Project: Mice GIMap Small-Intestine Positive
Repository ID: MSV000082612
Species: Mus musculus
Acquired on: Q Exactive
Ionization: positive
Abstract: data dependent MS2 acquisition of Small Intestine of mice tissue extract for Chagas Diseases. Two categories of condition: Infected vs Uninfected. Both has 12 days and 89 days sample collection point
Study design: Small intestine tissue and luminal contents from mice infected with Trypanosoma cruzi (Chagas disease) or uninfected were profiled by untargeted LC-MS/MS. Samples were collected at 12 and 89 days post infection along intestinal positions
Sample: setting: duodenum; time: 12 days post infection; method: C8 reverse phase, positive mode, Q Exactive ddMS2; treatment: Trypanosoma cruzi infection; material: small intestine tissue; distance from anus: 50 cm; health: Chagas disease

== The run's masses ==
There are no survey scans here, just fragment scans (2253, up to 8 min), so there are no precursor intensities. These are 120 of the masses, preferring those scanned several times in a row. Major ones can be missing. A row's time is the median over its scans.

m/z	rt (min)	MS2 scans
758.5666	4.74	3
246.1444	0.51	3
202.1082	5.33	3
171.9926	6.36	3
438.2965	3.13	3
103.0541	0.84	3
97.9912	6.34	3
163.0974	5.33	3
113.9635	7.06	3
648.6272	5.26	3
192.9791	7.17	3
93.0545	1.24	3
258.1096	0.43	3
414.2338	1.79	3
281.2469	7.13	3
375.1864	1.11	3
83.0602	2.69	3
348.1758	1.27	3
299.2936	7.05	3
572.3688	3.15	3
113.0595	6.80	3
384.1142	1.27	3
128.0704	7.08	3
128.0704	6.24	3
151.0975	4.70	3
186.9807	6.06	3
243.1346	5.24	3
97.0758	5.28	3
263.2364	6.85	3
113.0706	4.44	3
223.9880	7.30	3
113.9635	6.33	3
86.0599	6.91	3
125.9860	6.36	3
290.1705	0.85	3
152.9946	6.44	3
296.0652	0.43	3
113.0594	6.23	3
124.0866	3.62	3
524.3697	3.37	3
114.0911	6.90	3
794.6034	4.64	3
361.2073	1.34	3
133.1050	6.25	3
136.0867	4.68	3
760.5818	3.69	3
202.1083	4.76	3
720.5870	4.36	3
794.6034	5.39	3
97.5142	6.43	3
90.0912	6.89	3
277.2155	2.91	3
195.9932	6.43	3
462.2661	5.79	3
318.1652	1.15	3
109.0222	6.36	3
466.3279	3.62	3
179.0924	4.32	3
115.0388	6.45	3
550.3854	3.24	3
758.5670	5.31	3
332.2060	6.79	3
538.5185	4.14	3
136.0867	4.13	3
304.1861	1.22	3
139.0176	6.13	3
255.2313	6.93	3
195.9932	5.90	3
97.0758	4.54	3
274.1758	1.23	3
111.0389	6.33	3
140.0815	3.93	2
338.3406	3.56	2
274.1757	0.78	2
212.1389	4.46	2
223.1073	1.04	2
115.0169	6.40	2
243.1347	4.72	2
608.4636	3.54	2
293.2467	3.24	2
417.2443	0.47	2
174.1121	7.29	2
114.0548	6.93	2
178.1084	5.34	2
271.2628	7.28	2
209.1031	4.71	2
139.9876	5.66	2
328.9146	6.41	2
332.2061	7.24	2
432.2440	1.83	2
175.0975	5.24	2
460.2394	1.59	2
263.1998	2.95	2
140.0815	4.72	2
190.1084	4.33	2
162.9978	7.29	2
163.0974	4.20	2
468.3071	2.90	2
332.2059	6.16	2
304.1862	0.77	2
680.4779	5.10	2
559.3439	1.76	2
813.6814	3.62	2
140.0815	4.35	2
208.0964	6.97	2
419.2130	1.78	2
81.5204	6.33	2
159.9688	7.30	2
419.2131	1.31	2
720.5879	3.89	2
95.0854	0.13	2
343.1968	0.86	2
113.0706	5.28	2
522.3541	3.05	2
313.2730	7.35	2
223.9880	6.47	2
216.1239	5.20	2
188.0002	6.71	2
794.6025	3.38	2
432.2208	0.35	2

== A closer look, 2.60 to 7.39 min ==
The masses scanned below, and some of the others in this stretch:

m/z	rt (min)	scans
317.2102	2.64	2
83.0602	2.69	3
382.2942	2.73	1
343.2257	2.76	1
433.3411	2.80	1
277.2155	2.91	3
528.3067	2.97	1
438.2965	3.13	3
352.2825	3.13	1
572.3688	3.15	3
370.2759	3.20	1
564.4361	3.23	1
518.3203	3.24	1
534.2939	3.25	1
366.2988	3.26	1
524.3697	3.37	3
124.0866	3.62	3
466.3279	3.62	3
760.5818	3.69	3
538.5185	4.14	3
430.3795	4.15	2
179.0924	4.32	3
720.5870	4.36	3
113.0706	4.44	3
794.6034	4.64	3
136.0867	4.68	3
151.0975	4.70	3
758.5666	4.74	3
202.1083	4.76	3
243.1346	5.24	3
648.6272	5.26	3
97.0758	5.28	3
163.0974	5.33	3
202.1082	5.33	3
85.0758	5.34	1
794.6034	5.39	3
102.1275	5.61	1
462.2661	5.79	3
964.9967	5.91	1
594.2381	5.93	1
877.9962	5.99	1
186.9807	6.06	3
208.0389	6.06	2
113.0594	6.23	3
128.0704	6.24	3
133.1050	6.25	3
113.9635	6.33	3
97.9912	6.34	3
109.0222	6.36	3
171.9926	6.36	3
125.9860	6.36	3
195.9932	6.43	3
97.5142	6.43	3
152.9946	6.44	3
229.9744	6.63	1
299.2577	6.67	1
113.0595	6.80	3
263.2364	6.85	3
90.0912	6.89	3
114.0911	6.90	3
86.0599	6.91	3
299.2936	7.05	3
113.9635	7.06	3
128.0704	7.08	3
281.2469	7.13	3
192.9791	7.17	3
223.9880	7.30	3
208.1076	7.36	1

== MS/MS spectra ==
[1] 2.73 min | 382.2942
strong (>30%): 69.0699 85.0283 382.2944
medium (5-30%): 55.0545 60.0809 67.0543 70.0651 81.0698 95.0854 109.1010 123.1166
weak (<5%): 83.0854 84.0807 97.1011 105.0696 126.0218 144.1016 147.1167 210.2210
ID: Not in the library, but it fragments like CAR 18:2 offset by -42.0470 = -C3H6. Likely C22H39NO4, observed as [M+H]+. Reads as C3H6 fewer (shorter chain). The formula is firmer than the structure.
Peak assignments: 55.0545: C4H7+; 60.0809: C3H10N+; 67.0543: C5H7+; 69.0699: C5H9+; 81.0698: C6H9+; 83.0854: C6H11+; 85.0283: C4H5O2+; 95.0854: C7H11+; 97.1011: C7H13+; 105.0696: C8H9+; 109.1010: C8H13+; 123.1166: C9H15+; 144.1016: C7H14NO2+; 147.1167: C11H15+; 382.2944: C22H40NO4+ (precursor)

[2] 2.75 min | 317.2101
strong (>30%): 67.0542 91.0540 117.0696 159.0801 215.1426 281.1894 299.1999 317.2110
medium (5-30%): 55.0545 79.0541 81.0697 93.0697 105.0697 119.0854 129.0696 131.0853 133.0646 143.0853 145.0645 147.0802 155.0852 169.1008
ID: Ion formula C20H29O3+; adduct and structure open. Estimated probability 1.00.
Peak assignments: 55.0545: C4H7+; 67.0542: C5H7+; 79.0541: C6H7+; 81.0697: C6H9+; 91.0540: C7H7+; 93.0697: C7H9+; 105.0697: C8H9+; 117.0696: C9H9+; 119.0854: C9H11+; 129.0696: C10H9+; 131.0853: C10H11+; 133.0646: C9H9O+; 143.0853: C11H11+; 145.0645: C10H9O+; 147.0802: C10H11O+; 155.0852: C12H11+; 159.0801: C11H11O+; 169.1008: C13H13+; 215.1426: C15H19O+; 281.1894: C20H25O+; 299.1999: C20H27O2+; 317.2110: C20H29O3+ (precursor)

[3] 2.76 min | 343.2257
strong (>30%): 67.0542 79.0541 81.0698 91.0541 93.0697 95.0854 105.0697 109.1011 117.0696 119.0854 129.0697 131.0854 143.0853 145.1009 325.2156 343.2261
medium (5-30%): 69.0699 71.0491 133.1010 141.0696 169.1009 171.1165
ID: The ion is best explained as C22H31O3+.
Peak assignments: 67.0542: C5H7+; 69.0699: C5H9+; 71.0491: C4H7O+; 79.0541: C6H7+; 81.0698: C6H9+; 91.0541: C7H7+; 93.0697: C7H9+; 95.0854: C7H11+; 105.0697: C8H9+; 109.1011: C8H13+; 117.0696: C9H9+; 119.0854: C9H11+; 129.0697: C10H9+; 131.0854: C10H11+; 133.1010: C10H13+; 141.0696: C11H9+; 143.0853: C11H11+; 145.1009: C11H13+; 169.1009: C13H13+; 171.1165: C13H15+; 325.2156: C22H29O2+; 343.2261: C22H31O3+ (precursor)

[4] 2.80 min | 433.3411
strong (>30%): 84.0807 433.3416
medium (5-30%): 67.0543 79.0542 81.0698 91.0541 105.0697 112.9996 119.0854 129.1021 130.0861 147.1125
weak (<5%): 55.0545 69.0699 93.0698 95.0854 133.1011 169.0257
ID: [M+H]+ of FA 20:4 amide of lysine, C26H44N2O3; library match, given at the level the spectrum supports.
Peak assignments: 55.0545: C4H7+; 67.0543: C5H7+; 69.0699: C5H9+; 79.0542: C6H7+; 81.0698: C6H9+; 84.0807: C5H10N+; 91.0541: C7H7+; 93.0698: C7H9+; 95.0854: C7H11+; 105.0697: C8H9+; 119.0854: C9H11+; 129.1021: C6H13N2O+; 130.0861: C6H12NO2+; 133.1011: C10H13+; 147.1125: C6H15N2O2+; 433.3416: C26H45N2O3+ (precursor)

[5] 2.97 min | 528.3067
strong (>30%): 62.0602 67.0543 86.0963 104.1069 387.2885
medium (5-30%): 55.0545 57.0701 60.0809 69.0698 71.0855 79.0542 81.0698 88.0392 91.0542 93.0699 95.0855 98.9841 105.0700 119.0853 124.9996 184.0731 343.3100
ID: Ion formula probably C27H47NO7P+. Estimated probability 0.65.
Peak assignments: 55.0545: C4H7+; 57.0701: C4H9+; 60.0809: C3H10N+; 62.0602: C2H8NO+; 67.0543: C5H7+; 69.0698: C5H9+; 71.0855: C5H11+; 79.0542: C6H7+; 81.0698: C6H9+; 86.0963: C5H12N+; 88.0392: C3H6NO2+; 91.0542: C7H7+; 93.0699: C7H9+; 95.0855: C7H11+; 98.9841: H4O4P+; 104.1069: C5H14NO+; 105.0700: C8H9+; 119.0853: C9H11+; 124.9996: C2H6O4P+; 184.0731: C5H15NO4P+; 387.2885: C25H39O3+

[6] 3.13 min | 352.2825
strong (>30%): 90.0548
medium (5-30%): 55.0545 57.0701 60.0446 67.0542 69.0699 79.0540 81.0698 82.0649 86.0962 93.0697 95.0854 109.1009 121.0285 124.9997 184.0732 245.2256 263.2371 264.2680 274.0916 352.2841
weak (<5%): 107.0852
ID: Ion formula probably C21H38NO3+. Estimated probability 0.80.
Peak assignments: 55.0545: C4H7+; 57.0701: C4H9+; 60.0446: C2H6NO+; 67.0542: C5H7+; 69.0699: C5H9+; 79.0540: C6H7+; 81.0698: C6H9+; 82.0649: C5H8N+; 86.0962: C5H12N+; 90.0548: C3H8NO2+; 93.0697: C7H9+; 95.0854: C7H11+; 107.0852: C8H11+; 109.1009: C8H13+; 121.0285: C7H5O2+; 245.2256: C18H29+; 263.2371: C18H31O+; 264.2680: C18H34N+; 352.2841: C21H38NO3+ (precursor)

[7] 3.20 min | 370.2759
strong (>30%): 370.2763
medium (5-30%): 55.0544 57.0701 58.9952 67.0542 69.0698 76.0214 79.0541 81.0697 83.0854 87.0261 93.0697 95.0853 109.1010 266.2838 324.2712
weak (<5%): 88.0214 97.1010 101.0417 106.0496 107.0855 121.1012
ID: Ion formula probably C21H40NO2S+. Estimated probability 0.66.
Peak assignments: 55.0544: C4H7+; 57.0701: C4H9+; 58.9952: C2H3S+; 67.0542: C5H7+; 69.0698: C5H9+; 76.0214: C2H6NS+; 79.0541: C6H7+; 81.0697: C6H9+; 83.0854: C6H11+; 87.0261: C4H7S+; 88.0214: C3H6NS+; 93.0697: C7H9+; 95.0853: C7H11+; 97.1010: C7H13+; 101.0417: C5H9S+; 107.0855: C8H11+; 109.1010: C8H13+; 121.1012: C9H13+; 266.2838: C18H36N+; 324.2712: C20H38NS+; 370.2763: C21H40NO2S+ (precursor)
Chance of each structure for C21H39NO2S [M+H]+: 16% CCCCCCCCC=CCCCCCCCC1NC(C(=O)O)CS1 (in silico); 84% not listed

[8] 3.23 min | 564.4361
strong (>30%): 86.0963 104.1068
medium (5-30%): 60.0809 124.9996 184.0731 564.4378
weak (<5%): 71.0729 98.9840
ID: Ion C30H63NO6P+, likely [M+H]+ of C30H62NO6P; structure open. Estimated probability 0.94.
Peak assignments: 60.0809: C3H10N+; 86.0963: C5H12N+; 104.1068: C5H14NO+; 124.9996: C2H6O4P+; 184.0731: C5H15NO4P+; 564.4378: C30H63NO6P+ (precursor)

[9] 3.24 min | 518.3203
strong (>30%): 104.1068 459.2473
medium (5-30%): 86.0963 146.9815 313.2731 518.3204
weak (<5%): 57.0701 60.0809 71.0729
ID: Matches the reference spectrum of LPC 16:0: C24H50NO7P, ion [M+Na]+.
Peak assignments: 57.0701: C4H9+; 60.0809: C3H10N+; 86.0963: C5H12N+; 104.1068: C5H14NO+; 146.9815: C2H5NaO4P+; 313.2731: C19H37O3+; 459.2473: C21H41NaO7P+; 518.3204: C24H50NNaO7P+ (precursor)

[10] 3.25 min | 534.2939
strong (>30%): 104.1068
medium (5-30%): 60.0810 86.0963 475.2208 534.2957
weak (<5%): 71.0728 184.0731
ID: Comes out with scan 9, and together they fit one molecule, C24H50NO7P, as [M+Na]+ there and [M+K]+ here. Likely the lipid LPC 16:0 (C24H50NO7P, [M+K]+). Estimated probability 0.82.
Peak assignments: 60.0810: C3H10N+; 86.0963: C5H12N+; 104.1068: C5H14NO+; 475.2208: C21H41KO7P+; 534.2957: C24H50KNO7P+ (precursor)

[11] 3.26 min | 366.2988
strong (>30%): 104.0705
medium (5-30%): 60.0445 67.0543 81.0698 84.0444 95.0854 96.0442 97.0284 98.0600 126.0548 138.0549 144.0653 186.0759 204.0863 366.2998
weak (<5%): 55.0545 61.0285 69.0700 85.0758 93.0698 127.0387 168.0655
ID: Tentatively the lipid FA 18:2 amide of gamma-aminobutyric acid (C22H39NO3, [M+H]+). Estimated probability 0.57.
Peak assignments: 55.0545: C4H7+; 60.0445: C2H6NO+; 61.0285: C2H5O2+; 67.0543: C5H7+; 69.0700: C5H9+; 81.0698: C6H9+; 84.0444: C4H6NO+; 93.0698: C7H9+; 95.0854: C7H11+; 96.0442: C5H6NO+; 97.0284: C5H5O2+; 98.0600: C5H8NO+; 104.0705: C4H10NO2+; 126.0548: C6H8NO2+; 138.0549: C7H8NO2+; 144.0653: C6H10NO3+; 168.0655: C8H10NO3+; 366.2998: C22H40NO3+ (precursor)

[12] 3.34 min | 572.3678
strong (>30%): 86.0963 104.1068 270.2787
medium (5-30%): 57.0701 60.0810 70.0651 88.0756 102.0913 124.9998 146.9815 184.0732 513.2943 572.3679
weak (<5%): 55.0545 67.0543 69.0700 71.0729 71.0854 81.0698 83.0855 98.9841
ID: Likely the lipid LPC 20:1 (C28H56NO7P, [M+Na]+). Another ion of the same compound would help confirm this. Estimated probability 0.87.
Peak assignments: 55.0545: C4H7+; 57.0701: C4H9+; 60.0810: C3H10N+; 69.0700: C5H9+; 70.0651: C4H8N+; 81.0698: C6H9+; 86.0963: C5H12N+; 88.0756: C4H10NO+; 102.0913: C5H12NO+; 104.1068: C5H14NO+; 146.9815: C2H5NaO4P+; 270.2787: C17H36NO+; 513.2943: C25H47NaO7P+; 572.3679: C28H56NNaO7P+ (precursor)

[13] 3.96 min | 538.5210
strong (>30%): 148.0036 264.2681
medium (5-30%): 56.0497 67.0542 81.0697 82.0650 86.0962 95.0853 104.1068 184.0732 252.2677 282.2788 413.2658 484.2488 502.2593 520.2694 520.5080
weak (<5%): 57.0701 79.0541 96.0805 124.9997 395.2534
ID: Likely the lipid Cer 34:1;O2 (C34H67NO3, [M+H]+). Estimated probability 0.71.
Peak assignments: 56.0497: C3H6N+; 57.0701: C4H9+; 67.0542: C5H7+; 79.0541: C6H7+; 81.0697: C6H9+; 82.0650: C5H8N+; 86.0962: C5H12N+; 95.0853: C7H11+; 96.0805: C6H10N+; 104.1068: C5H14NO+; 252.2677: C17H34N+; 264.2681: C18H34N+; 282.2788: C18H36NO+; 520.5080: C34H66NO2+

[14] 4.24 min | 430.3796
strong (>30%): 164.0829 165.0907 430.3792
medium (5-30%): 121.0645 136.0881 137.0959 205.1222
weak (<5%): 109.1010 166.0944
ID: By mass alone: 137.0959 C9H13O+, 121.0645 C8H9O+. Tentative formulas, best first: C25H53NO2P+, score 0.15. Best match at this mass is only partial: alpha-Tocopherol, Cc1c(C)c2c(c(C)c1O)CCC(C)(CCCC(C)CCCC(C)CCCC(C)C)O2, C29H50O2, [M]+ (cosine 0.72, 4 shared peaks).

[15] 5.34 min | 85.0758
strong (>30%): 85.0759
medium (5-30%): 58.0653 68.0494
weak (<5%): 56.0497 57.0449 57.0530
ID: Ion formula C4H9N2+; adduct and structure open. A better scan would help confirm this. Estimated probability 0.98.
Peak assignments: 56.0497: C3H6N+; 57.0449: C2H5N2+; 58.0653: C3H8N+; 68.0494: C4H6N+; 85.0759: C4H9N2+ (precursor)

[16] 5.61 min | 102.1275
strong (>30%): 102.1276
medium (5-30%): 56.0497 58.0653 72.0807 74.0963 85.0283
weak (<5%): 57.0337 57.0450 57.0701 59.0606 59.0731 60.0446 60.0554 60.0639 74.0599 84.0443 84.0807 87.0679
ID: [M+H]+ of C6H15N; best candidate, uncertain: Triethylamine, CCN(CC)CC. Estimated probability 0.69.
Peak assignments: 57.0701: C4H9+; 58.0653: C3H8N+; 72.0807: C4H10N+; 74.0963: C4H12N+; 102.1276: C6H16N+ (precursor)
Chance of each structure for C6H15N [M+H]+: 69% Triethylamine, CCN(CC)CC; 5% hexylamine, CCCCCCN; 26% not listed

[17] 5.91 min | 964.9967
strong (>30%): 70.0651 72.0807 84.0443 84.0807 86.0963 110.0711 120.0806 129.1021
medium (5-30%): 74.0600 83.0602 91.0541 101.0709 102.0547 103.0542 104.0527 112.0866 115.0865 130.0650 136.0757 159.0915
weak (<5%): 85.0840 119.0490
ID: By mass alone: 159.0915 C10H11N2+, 136.0757 C8H10NO+, 130.0650 C9H8N+, 129.1021 C6H13N2O+, 120.0806 C8H10N+, 115.0865 C5H11N2O+, 112.0866 C5H10N3+, 110.0711 C5H8N3+, 103.0542 C8H7+, 102.0547 C4H8NO2+, 101.0709 C4H9N2O+, 91.0541 C7H7+, 86.0963 C5H12N+, 84.0807 C5H10N+, 84.0443 C4H6NO+, 83.0602 C4H7N2+, 74.0600 C3H8NO+, 72.0807 C4H10N+, 70.0651 C4H8N+. Commonly read as 136.0757 (tyrosine immonium), 120.0806 (phenylalanine immonium), 110.0711 (histidine immonium), though other structures fit.

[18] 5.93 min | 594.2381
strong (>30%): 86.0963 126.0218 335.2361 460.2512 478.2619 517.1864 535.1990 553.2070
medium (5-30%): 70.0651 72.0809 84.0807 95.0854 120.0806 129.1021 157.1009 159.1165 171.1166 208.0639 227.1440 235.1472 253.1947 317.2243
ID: Ion C26H44NO10S2+, likely [M+H]+ of C26H43NO10S2; structure open. Estimated probability 0.75.
Peak assignments: 70.0651: C4H8N+; 72.0809: C4H10N+; 84.0807: C5H10N+; 86.0963: C5H12N+; 95.0854: C7H11+; 120.0806: C8H10N+; 126.0218: C2H8NO3S+; 157.1009: C12H13+; 159.1165: C12H15+; 171.1166: C13H15+; 208.0639: C7H14NO4S+; 235.1472: C18H19+; 253.1947: C19H25+; 335.2361: C24H31O+; 478.2619: C22H40NO10+
Chance of each structure for C26H43NO10S2 [M+H]+: 14% CC(CCC(=O)NCCS(=O)(=O)O)C1CCC2C3C(=O)CC4CC(OS(=O)(=O)O)CCC4(C)C3CC(O)C12C (in silico); 86% not listed

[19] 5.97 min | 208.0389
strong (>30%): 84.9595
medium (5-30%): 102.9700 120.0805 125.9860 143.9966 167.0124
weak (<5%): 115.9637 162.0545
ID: Reads as calcium adduct ion (CaC7H10N3O2+). Estimated probability 0.67.

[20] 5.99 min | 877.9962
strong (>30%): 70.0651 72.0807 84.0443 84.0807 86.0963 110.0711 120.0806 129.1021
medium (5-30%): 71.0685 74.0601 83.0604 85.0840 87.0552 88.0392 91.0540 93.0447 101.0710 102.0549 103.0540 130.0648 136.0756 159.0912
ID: By mass alone: 159.0912 C10H11N2+, 136.0756 C8H10NO+, 130.0648 C9H8N+, 129.1021 C6H13N2O+, 120.0806 C8H10N+, 110.0711 C5H8N3+, 103.0540 C8H7+, 102.0549 C4H8NO2+, 101.0710 C4H9N2O+, 93.0447 C5H5N2+, 91.0540 C7H7+, 88.0392 C3H6NO2+, 87.0552 C3H7N2O+, 86.0963 C5H12N+, 84.0807 C5H10N+, 84.0443 C4H6NO+, 83.0604 C4H7N2+, 74.0601 C3H8NO+, 72.0807 C4H10N+, 70.0651 C4H8N+. Commonly read as 136.0756 (tyrosine immonium), 120.0806 (phenylalanine immonium), 110.0711 (histidine immonium), though other structures fit.

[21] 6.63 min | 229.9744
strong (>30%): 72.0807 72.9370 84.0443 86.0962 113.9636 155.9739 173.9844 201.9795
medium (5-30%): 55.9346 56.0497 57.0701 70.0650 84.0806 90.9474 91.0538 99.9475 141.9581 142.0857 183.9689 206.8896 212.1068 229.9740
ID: Reads as iron adduct ion (FeC6H8NO5+). Estimated probability 0.84.

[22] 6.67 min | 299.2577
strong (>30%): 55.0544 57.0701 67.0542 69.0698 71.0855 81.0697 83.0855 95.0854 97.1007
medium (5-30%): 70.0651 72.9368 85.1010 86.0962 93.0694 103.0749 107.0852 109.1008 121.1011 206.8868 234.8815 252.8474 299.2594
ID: By mass alone: 109.1008 C8H13+, 103.0749 C5H11O2+, 97.1007 C7H13+, 95.0854 C7H11+, 93.0694 C7H9+, 86.0962 C5H12N+, 85.1010 C6H13+, 83.0855 C6H11+, 81.0697 C6H9+, 71.0855 C5H11+, 70.0651 C4H8N+, 69.0698 C5H9+, 67.0542 C5H7+, 57.0701 C4H9+, 55.0544 C4H7+. Commonly read as 86.0962 (leucine or isoleucine immonium), 70.0651 (proline immonium), though other structures fit.

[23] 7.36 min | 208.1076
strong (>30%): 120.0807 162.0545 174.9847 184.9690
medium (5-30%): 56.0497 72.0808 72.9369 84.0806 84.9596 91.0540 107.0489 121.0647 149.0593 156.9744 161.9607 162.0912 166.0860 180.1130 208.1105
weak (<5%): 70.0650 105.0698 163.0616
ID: Ion formula probably C10H14N3O2+. Some main peaks are unassigned, so the spectrum may be mixed.

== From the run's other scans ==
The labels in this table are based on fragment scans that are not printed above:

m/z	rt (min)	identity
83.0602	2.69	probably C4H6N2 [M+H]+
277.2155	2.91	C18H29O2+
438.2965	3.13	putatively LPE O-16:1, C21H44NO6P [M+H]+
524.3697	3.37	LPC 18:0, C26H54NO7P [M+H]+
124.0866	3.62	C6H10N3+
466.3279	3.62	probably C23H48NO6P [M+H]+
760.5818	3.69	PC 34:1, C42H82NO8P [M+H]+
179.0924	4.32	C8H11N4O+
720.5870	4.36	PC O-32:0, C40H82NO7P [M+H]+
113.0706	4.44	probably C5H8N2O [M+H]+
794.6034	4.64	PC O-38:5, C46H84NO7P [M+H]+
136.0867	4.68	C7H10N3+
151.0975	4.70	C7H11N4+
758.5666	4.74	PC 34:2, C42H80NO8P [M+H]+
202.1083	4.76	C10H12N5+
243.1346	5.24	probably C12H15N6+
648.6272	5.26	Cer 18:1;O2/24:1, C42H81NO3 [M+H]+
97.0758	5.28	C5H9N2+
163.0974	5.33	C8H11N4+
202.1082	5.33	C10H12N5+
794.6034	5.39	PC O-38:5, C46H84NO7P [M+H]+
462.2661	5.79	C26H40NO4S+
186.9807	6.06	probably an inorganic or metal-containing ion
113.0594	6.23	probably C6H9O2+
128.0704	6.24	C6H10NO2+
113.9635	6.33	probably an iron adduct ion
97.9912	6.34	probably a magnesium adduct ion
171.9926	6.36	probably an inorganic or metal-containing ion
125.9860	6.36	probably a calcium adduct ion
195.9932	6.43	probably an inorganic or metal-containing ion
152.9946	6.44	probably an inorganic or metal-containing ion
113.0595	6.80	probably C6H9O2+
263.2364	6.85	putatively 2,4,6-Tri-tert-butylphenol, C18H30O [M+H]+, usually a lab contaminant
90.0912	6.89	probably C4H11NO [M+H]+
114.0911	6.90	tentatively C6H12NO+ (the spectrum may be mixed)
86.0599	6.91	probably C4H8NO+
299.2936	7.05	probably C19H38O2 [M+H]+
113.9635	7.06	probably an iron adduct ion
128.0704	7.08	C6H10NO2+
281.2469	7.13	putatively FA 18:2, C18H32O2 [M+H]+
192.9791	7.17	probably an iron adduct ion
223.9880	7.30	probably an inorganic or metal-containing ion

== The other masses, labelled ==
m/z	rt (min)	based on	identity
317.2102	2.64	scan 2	C20H29O3+
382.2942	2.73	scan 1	probably C22H39NO4 [M+H]+
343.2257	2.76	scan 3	C22H31O3+
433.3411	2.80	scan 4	putatively FA 20:4 amide of lysine, C26H44N2O3 [M+H]+
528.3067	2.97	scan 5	tentatively C27H47NO7P+
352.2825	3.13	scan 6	tentatively C21H38NO3+
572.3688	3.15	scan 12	likely LPC 20:1, C28H56NO7P [M+Na]+
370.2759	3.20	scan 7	tentatively C21H40NO2S+
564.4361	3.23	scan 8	probably C30H62NO6P [M+H]+
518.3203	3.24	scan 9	putatively LPC 16:0, C24H50NO7P [M+Na]+
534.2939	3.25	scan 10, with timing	probably [M+K]+ of the molecule that gives 518.3203 (putatively LPC 16:0)
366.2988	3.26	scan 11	tentatively FA 18:2 amide of gamma-aminobutyric acid, C22H39NO3 [M+H]+
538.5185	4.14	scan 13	likely Cer 34:1;O2, C34H67NO3 [M+H]+
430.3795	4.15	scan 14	unknown
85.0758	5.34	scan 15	probably C4H9N2+
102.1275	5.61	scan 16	tentatively Triethylamine, C6H15N [M+H]+, usually a lab contaminant
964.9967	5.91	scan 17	unknown
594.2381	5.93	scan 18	probably C26H43NO10S2 [M+H]+
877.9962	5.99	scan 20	unknown
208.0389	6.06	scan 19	probably a calcium adduct ion
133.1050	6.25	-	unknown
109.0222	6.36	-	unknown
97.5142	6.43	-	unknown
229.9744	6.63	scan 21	probably an iron adduct ion
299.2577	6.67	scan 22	unknown
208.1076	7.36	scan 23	tentatively C10H14N3O2+ (the spectrum may be mixed)

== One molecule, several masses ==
- At 3.24 min, 2 masses probably come from one molecule, putatively LPC 16:0 (C24H50NO7P): 518.3203 [M+Na]+ and 534.2939 [M+K]+.